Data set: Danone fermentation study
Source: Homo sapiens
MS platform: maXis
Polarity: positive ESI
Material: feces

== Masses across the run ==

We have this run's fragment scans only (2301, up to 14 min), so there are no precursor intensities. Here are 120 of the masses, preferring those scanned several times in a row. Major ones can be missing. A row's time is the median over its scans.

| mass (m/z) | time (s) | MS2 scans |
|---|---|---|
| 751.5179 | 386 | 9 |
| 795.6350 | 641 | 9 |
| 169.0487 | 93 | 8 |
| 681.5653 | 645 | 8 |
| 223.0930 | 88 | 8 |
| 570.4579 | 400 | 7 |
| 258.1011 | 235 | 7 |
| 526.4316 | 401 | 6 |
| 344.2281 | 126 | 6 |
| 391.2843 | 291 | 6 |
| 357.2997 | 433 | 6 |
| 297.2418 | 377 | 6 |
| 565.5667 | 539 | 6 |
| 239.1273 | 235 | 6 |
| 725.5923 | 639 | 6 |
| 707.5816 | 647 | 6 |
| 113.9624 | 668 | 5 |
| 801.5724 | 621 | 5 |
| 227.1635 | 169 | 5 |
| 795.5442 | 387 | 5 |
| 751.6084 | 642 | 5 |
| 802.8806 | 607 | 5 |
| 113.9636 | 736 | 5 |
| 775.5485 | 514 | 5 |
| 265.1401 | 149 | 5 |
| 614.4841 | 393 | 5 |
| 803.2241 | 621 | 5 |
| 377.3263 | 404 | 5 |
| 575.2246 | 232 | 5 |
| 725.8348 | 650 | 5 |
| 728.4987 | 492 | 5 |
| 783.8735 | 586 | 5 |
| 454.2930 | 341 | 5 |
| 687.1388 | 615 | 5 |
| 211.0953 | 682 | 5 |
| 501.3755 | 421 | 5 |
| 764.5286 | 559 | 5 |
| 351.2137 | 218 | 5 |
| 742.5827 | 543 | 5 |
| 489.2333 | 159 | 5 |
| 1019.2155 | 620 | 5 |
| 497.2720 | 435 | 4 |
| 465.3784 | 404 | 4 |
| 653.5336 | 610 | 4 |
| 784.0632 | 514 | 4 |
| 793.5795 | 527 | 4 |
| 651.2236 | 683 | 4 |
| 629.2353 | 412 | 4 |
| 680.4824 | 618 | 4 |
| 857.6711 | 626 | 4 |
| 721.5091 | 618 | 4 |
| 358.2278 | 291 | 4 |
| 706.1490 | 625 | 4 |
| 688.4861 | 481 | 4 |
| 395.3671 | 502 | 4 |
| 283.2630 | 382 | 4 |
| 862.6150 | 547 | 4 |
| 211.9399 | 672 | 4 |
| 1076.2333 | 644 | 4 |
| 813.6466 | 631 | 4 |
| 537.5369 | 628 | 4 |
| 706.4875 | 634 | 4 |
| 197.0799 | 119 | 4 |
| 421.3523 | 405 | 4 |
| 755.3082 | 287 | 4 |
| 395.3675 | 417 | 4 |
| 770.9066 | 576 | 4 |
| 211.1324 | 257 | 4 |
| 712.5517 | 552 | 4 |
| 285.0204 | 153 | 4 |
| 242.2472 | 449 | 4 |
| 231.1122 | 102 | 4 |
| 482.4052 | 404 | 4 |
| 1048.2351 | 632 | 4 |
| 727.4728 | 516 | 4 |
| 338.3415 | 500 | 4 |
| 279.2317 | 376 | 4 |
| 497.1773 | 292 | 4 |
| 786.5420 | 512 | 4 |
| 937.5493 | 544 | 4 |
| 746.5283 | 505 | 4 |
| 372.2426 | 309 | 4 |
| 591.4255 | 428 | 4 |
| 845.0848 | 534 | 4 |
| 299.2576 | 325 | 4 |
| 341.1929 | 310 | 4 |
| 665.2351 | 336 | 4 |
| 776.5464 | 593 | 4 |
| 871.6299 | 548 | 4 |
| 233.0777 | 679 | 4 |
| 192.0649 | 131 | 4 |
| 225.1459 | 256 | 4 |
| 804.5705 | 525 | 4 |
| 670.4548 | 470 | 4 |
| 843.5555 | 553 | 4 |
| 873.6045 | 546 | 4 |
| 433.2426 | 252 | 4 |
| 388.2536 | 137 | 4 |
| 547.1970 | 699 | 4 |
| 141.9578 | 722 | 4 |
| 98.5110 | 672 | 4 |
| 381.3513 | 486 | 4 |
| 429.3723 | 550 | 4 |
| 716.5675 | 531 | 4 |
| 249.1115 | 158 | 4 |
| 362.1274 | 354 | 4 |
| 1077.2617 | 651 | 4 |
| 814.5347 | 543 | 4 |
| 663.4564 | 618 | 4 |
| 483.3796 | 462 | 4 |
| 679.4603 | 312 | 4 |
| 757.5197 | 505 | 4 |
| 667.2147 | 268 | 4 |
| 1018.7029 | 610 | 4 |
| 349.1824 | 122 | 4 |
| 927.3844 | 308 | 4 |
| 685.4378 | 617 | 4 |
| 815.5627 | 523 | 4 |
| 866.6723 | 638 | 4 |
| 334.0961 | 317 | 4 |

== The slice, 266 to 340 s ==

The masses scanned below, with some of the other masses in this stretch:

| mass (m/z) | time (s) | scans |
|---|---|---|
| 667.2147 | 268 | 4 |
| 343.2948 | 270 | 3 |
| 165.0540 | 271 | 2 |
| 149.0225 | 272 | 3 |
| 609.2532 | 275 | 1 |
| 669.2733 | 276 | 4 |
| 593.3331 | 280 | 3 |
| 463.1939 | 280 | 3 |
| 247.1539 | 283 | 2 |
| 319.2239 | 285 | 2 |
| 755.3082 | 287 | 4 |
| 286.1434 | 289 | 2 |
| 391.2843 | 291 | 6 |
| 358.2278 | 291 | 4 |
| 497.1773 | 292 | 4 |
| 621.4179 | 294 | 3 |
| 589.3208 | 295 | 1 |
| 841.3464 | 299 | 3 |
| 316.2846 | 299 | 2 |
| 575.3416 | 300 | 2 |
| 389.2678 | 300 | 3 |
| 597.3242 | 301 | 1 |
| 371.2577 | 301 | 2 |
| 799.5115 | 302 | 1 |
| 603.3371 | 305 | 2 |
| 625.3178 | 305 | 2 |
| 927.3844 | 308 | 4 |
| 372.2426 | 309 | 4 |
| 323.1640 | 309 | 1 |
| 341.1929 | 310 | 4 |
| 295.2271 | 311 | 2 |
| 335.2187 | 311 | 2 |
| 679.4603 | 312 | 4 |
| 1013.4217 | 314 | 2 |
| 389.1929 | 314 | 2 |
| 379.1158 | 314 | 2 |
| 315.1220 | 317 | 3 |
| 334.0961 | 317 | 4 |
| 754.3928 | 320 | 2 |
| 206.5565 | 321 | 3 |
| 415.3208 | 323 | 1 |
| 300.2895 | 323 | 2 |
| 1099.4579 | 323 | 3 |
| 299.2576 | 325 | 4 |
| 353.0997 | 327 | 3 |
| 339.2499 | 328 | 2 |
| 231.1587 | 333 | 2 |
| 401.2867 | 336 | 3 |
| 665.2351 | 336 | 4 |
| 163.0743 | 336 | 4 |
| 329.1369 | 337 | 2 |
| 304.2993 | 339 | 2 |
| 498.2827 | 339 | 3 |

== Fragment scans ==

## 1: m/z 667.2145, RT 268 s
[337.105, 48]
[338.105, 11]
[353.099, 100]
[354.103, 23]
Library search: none. Candidate ion formulas, none certain: C36H36NaO11+ 0.43.

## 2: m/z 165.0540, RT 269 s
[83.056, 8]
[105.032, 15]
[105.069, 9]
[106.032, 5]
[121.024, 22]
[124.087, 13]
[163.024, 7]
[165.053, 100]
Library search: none. No confident formula. Precursor loses C2H4O2 to 105.032. Small ions: 105.069 C8H9+.

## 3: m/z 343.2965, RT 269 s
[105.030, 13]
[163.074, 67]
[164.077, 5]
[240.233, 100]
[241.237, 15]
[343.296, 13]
Ion formula probably C19H39N2O3+. This scan alone may not settle the call.

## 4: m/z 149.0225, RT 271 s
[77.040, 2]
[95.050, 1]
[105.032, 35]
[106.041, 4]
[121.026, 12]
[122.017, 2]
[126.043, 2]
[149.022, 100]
The ion is C8H5O3+. This scan alone may not settle the call.
Fragment ions:
  149.022: C8H5O3+ (precursor)
  105.032: C7H5O+

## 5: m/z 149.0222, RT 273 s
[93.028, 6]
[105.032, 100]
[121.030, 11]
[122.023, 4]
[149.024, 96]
Ion formula probably C8H5O3+. This scan alone may not settle the call.

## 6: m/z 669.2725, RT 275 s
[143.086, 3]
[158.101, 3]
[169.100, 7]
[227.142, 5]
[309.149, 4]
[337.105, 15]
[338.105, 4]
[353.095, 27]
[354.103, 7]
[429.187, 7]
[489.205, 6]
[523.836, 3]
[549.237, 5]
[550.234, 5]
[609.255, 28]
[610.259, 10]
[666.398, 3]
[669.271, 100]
Ion formula probably C30H46NaO15+. This scan alone may not settle the call.
Fragment ions:
  669.271: C30H46NaO15+ (precursor)
  550.234: C26H39NaO11+•
  429.187: C22H30NaO7+
  354.103: C27H14O+•
  227.142: C16H19O+
  169.100: C13H13+
  143.086: C11H11+

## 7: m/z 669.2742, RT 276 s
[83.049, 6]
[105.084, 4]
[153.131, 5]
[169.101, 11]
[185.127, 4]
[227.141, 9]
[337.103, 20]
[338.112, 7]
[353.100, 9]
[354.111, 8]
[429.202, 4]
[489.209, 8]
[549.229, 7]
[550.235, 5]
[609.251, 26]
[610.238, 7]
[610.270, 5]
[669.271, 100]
Ion formula probably C30H46NaO15+. This scan alone may not settle the call.
Fragment ions:
  669.271: C30H46NaO15+ (precursor)
  550.235: C26H39NaO11+•
  549.229: C26H38NaO11+
  489.209: C24H34NaO9+
  353.100: C20H17O6+
  227.141: C16H19O+
  169.101: C13H13+
  83.049: C5H7O+

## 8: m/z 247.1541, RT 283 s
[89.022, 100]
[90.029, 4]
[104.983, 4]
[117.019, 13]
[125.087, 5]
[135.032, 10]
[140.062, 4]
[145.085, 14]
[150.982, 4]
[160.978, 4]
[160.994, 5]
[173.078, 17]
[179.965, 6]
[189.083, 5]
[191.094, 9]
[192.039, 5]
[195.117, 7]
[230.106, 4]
Ion formula probably C12H23O5+. This scan alone may not settle the call. Much of the strong signal is not assigned to this ion.

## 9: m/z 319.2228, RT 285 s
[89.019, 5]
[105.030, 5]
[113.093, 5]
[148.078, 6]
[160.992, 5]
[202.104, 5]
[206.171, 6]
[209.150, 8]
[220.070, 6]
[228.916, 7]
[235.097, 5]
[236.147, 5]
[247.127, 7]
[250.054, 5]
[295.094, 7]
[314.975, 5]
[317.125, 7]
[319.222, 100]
Ion formula probably C18H32NaO3+. This ion alone may not settle the call.

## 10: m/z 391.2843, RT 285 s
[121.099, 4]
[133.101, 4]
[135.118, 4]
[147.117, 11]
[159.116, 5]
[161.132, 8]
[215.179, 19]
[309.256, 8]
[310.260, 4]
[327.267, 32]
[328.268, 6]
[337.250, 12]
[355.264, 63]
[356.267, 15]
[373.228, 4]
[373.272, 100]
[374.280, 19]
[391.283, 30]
Tentatively 12-Ketolithocholic acid, CC(CCC(=O)O)C1CCC2C3CCC4CC(O)CCC4(C)C3CC(=O)C12C (C24H38O4, [M+H]+).
Ranked candidates for C24H38O4 [M+H]+:
  12-Ketolithocholic acid, CC(CCC(=O)O)C1CCC2C3CCC4CC(O)CCC4(C)C3CC(=O)C12C, p=0.58
  CC(CCC(=O)O)C1CCC2C3CCC4CCCCC4(C)C3C(=O)C(O)C12C, p=0.07
  3beta-Hydroxy-11-oxo-5beta-cholan-24-oic Acid, CC(CCC(=O)O)C1CCC2C3CCC4CC(O)CCC4(C)C3C(=O)CC12C, p=0.04
  3a,7k-chenodeoxy-cholic-acid, CC(CCC(=O)O)C1CCC2C3C(=O)CC4CC(O)CCC4(C)C3CCC12C, p=0.04
  7beta-Hydroxy-12-oxo-5beta-cholan-24-oic Acid, CC(CCC(=O)O)C1CCC2C3C(O)CC4CCCCC4(C)C3CC(=O)C12C, p=0.04
  none of these, p=0.23
Fragment ions:
  391.283: C24H39O4+ (precursor)
  374.280: C24H38O3+•
  373.272: C24H37O3+
  355.264: C24H35O2+
  327.267: C23H35O+
  309.256: C23H33+
  215.179: C16H23+
  161.132: C12H17+
  159.116: C12H15+
  147.117: C11H15+

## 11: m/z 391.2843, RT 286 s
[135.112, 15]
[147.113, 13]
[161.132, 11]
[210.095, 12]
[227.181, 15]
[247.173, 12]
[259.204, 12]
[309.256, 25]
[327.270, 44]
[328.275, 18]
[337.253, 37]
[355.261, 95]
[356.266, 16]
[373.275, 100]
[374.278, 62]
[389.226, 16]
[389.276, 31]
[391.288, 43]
The ion is C24H39O4+.

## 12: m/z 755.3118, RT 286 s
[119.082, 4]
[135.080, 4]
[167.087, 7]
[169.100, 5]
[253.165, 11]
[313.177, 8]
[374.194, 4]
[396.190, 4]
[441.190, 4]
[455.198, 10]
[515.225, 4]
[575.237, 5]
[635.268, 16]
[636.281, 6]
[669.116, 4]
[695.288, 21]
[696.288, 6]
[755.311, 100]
Ion formula probably C34H52NaO17+. This scan alone may not settle the call.
Fragment ions:
  755.311: C34H52NaO17+ (precursor)
  635.268: C32H43O13+
  515.225: C26H36NaO9+
  396.190: C22H29NaO5+•
  313.177: C18H26NaO3+
  253.165: C11H25O6+
  169.100: C13H13+
  135.080: C9H11O+

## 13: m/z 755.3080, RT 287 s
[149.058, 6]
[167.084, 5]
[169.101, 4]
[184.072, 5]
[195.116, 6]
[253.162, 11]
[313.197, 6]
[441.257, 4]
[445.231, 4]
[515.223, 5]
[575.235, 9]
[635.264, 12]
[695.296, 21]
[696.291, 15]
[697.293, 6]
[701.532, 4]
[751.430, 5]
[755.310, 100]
The ion is C34H52NaO17+. This scan alone may not settle the call.

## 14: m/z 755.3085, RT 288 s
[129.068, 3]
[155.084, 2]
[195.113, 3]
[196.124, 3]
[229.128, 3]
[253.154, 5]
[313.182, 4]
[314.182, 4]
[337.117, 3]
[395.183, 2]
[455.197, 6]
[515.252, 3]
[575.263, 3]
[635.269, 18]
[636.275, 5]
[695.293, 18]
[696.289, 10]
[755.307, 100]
Ion formula probably C34H52NaO17+. This scan alone may not settle the call.

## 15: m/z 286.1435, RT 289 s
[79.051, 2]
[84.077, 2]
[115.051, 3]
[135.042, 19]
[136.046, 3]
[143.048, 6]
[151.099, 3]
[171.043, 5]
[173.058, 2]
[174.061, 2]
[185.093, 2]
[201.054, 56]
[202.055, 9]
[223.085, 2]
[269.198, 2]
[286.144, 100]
The ion is C17H20NO3+. This scan alone may not settle the call.
Fragment ions:
  286.144: C17H20NO3+ (precursor)
  201.054: C12H9O3+
  171.043: C11H7O2+
  143.048: C10H7O+

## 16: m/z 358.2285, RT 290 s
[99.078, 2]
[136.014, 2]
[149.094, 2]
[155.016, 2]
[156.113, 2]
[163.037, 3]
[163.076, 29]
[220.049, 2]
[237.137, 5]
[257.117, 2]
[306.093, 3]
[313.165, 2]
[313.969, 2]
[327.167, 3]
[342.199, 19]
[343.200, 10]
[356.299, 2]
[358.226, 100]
Ion formula probably C24H28N3+. This scan alone may not settle the call.

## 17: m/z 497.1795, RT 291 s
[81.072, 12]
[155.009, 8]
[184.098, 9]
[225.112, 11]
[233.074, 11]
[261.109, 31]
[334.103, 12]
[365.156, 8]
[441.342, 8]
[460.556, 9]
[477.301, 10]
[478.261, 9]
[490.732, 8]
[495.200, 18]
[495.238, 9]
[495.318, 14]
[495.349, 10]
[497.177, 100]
Ion formula probably C25H30NaO9+. This scan alone may not settle the call.

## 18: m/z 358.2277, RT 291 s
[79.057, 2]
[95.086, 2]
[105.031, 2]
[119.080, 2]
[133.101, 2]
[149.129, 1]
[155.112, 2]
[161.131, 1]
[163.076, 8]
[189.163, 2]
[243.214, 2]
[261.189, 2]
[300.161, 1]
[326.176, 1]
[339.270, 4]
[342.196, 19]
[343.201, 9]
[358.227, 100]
Ion formula probably C24H28N3+.

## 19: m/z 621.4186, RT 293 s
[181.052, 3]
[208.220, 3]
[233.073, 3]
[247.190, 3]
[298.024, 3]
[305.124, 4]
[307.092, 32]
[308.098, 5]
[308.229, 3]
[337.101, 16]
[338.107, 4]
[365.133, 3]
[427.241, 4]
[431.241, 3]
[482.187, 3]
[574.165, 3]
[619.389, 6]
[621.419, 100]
The ion is C30H62NaO11+. This ion alone may not settle the call.

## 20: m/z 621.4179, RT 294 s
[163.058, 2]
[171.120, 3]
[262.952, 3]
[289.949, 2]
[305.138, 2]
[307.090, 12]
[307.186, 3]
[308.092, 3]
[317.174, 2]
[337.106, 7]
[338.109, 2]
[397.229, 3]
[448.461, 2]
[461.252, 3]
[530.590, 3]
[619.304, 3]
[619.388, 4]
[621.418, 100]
The ion is C30H62NaO11+. This ion alone may not settle the call.

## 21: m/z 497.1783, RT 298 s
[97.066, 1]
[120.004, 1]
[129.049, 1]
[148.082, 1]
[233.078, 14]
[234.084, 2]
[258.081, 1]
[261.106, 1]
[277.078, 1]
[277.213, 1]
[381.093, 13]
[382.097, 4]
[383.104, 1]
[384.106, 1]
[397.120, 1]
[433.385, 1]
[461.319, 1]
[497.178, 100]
Ion formula probably C25H30NaO9+. This scan alone may not settle the call.
Fragment ions:
  497.178: C25H30NaO9+ (precursor)
  381.093: C19H18NaO7+
  233.078: C11H14NaO4+

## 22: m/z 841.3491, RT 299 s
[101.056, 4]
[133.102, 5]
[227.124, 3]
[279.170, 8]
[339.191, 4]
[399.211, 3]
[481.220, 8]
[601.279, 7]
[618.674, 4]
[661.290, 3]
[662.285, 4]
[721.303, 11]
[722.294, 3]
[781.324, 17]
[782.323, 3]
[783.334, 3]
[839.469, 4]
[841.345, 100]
Ion formula probably C38H58NaO19+. This scan alone may not settle the call.
Fragment ions:
  841.345: C38H58NaO19+ (precursor)
  781.324: C36H54NaO17+
  601.279: C27H46NaO13+
  339.191: C20H28NaO3+
  279.170: C18H24NaO+
  227.124: C10H20NaO4+

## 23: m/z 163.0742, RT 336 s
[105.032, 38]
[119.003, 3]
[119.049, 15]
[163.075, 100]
Ion formula probably C10H11O2+. This scan alone may not settle the call.

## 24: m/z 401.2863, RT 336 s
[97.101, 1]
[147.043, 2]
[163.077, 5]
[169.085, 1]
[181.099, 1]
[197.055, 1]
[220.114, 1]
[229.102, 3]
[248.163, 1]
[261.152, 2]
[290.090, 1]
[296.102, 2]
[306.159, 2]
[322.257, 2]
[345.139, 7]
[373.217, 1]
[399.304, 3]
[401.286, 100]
Ion formula probably C20H42NaO6+. This ion alone may not settle the call.

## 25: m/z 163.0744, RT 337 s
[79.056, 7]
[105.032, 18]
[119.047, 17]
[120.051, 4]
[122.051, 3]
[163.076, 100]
The ion is C10H11O2+. This scan alone may not settle the call.

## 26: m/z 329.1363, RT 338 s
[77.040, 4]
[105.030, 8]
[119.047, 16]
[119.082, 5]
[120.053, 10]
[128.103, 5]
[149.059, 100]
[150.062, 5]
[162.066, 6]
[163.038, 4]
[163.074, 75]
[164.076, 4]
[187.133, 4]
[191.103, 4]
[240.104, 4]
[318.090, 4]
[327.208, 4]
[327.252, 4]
Ion formula probably C19H21O5+. This scan alone may not settle the call.
Fragment ions:
  163.074: C10H11O2+
  149.059: C9H9O2+

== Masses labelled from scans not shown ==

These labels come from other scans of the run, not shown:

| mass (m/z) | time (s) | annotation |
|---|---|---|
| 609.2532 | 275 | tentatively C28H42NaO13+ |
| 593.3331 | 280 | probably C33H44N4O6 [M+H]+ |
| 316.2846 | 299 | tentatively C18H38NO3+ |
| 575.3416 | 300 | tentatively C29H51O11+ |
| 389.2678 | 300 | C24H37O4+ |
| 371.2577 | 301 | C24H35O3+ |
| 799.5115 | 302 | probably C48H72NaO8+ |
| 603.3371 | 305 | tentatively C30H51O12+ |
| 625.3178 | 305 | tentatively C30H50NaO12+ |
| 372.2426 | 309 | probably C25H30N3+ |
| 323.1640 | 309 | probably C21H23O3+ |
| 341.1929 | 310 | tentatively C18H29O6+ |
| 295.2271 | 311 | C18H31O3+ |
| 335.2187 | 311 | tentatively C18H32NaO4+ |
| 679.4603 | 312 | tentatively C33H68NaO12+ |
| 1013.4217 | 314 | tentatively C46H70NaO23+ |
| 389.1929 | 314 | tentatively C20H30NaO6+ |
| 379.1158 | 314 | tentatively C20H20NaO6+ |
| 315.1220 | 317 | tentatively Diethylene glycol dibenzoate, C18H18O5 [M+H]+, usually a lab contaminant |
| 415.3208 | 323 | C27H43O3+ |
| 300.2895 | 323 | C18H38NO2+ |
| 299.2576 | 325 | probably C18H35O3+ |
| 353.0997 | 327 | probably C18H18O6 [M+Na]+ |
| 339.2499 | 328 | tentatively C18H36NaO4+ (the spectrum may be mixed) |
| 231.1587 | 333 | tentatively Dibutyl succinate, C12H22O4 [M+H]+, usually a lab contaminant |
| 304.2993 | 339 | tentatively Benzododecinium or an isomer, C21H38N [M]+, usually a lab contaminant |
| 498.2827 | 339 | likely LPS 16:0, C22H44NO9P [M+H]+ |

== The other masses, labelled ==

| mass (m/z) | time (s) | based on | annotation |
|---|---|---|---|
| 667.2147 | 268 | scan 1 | unknown |
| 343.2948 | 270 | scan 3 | tentatively C19H39N2O3+ |
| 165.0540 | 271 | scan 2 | unknown |
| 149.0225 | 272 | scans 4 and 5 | probably C8H5O3+ |
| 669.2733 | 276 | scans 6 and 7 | tentatively C30H46NaO15+ |
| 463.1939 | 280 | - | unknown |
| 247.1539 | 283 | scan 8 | tentatively C12H23O5+ (the spectrum may be mixed) |
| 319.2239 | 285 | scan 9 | tentatively C18H32NaO3+ |
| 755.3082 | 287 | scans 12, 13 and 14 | tentatively C34H52NaO17+ |
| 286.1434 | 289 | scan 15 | probably C17H20NO3+ |
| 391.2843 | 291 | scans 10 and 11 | tentatively 12-Ketolithocholic acid, C24H38O4 [M+H]+ |
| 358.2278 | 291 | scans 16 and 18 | tentatively C24H28N3+ |
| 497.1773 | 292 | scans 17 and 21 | tentatively C25H30NaO9+ |
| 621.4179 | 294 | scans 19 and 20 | probably C30H62NaO11+ |
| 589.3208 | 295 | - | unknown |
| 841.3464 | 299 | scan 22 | tentatively C38H58NaO19+ |
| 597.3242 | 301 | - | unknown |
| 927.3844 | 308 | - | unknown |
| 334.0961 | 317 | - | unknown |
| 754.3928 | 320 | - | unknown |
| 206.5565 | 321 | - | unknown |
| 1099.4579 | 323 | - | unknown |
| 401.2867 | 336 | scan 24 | tentatively C20H42NaO6+ |
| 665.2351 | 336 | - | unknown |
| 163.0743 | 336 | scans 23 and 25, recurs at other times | tentatively C10H11O2+ (perhaps background, or a peak's tail) |
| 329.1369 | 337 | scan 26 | tentatively C19H21O5+ |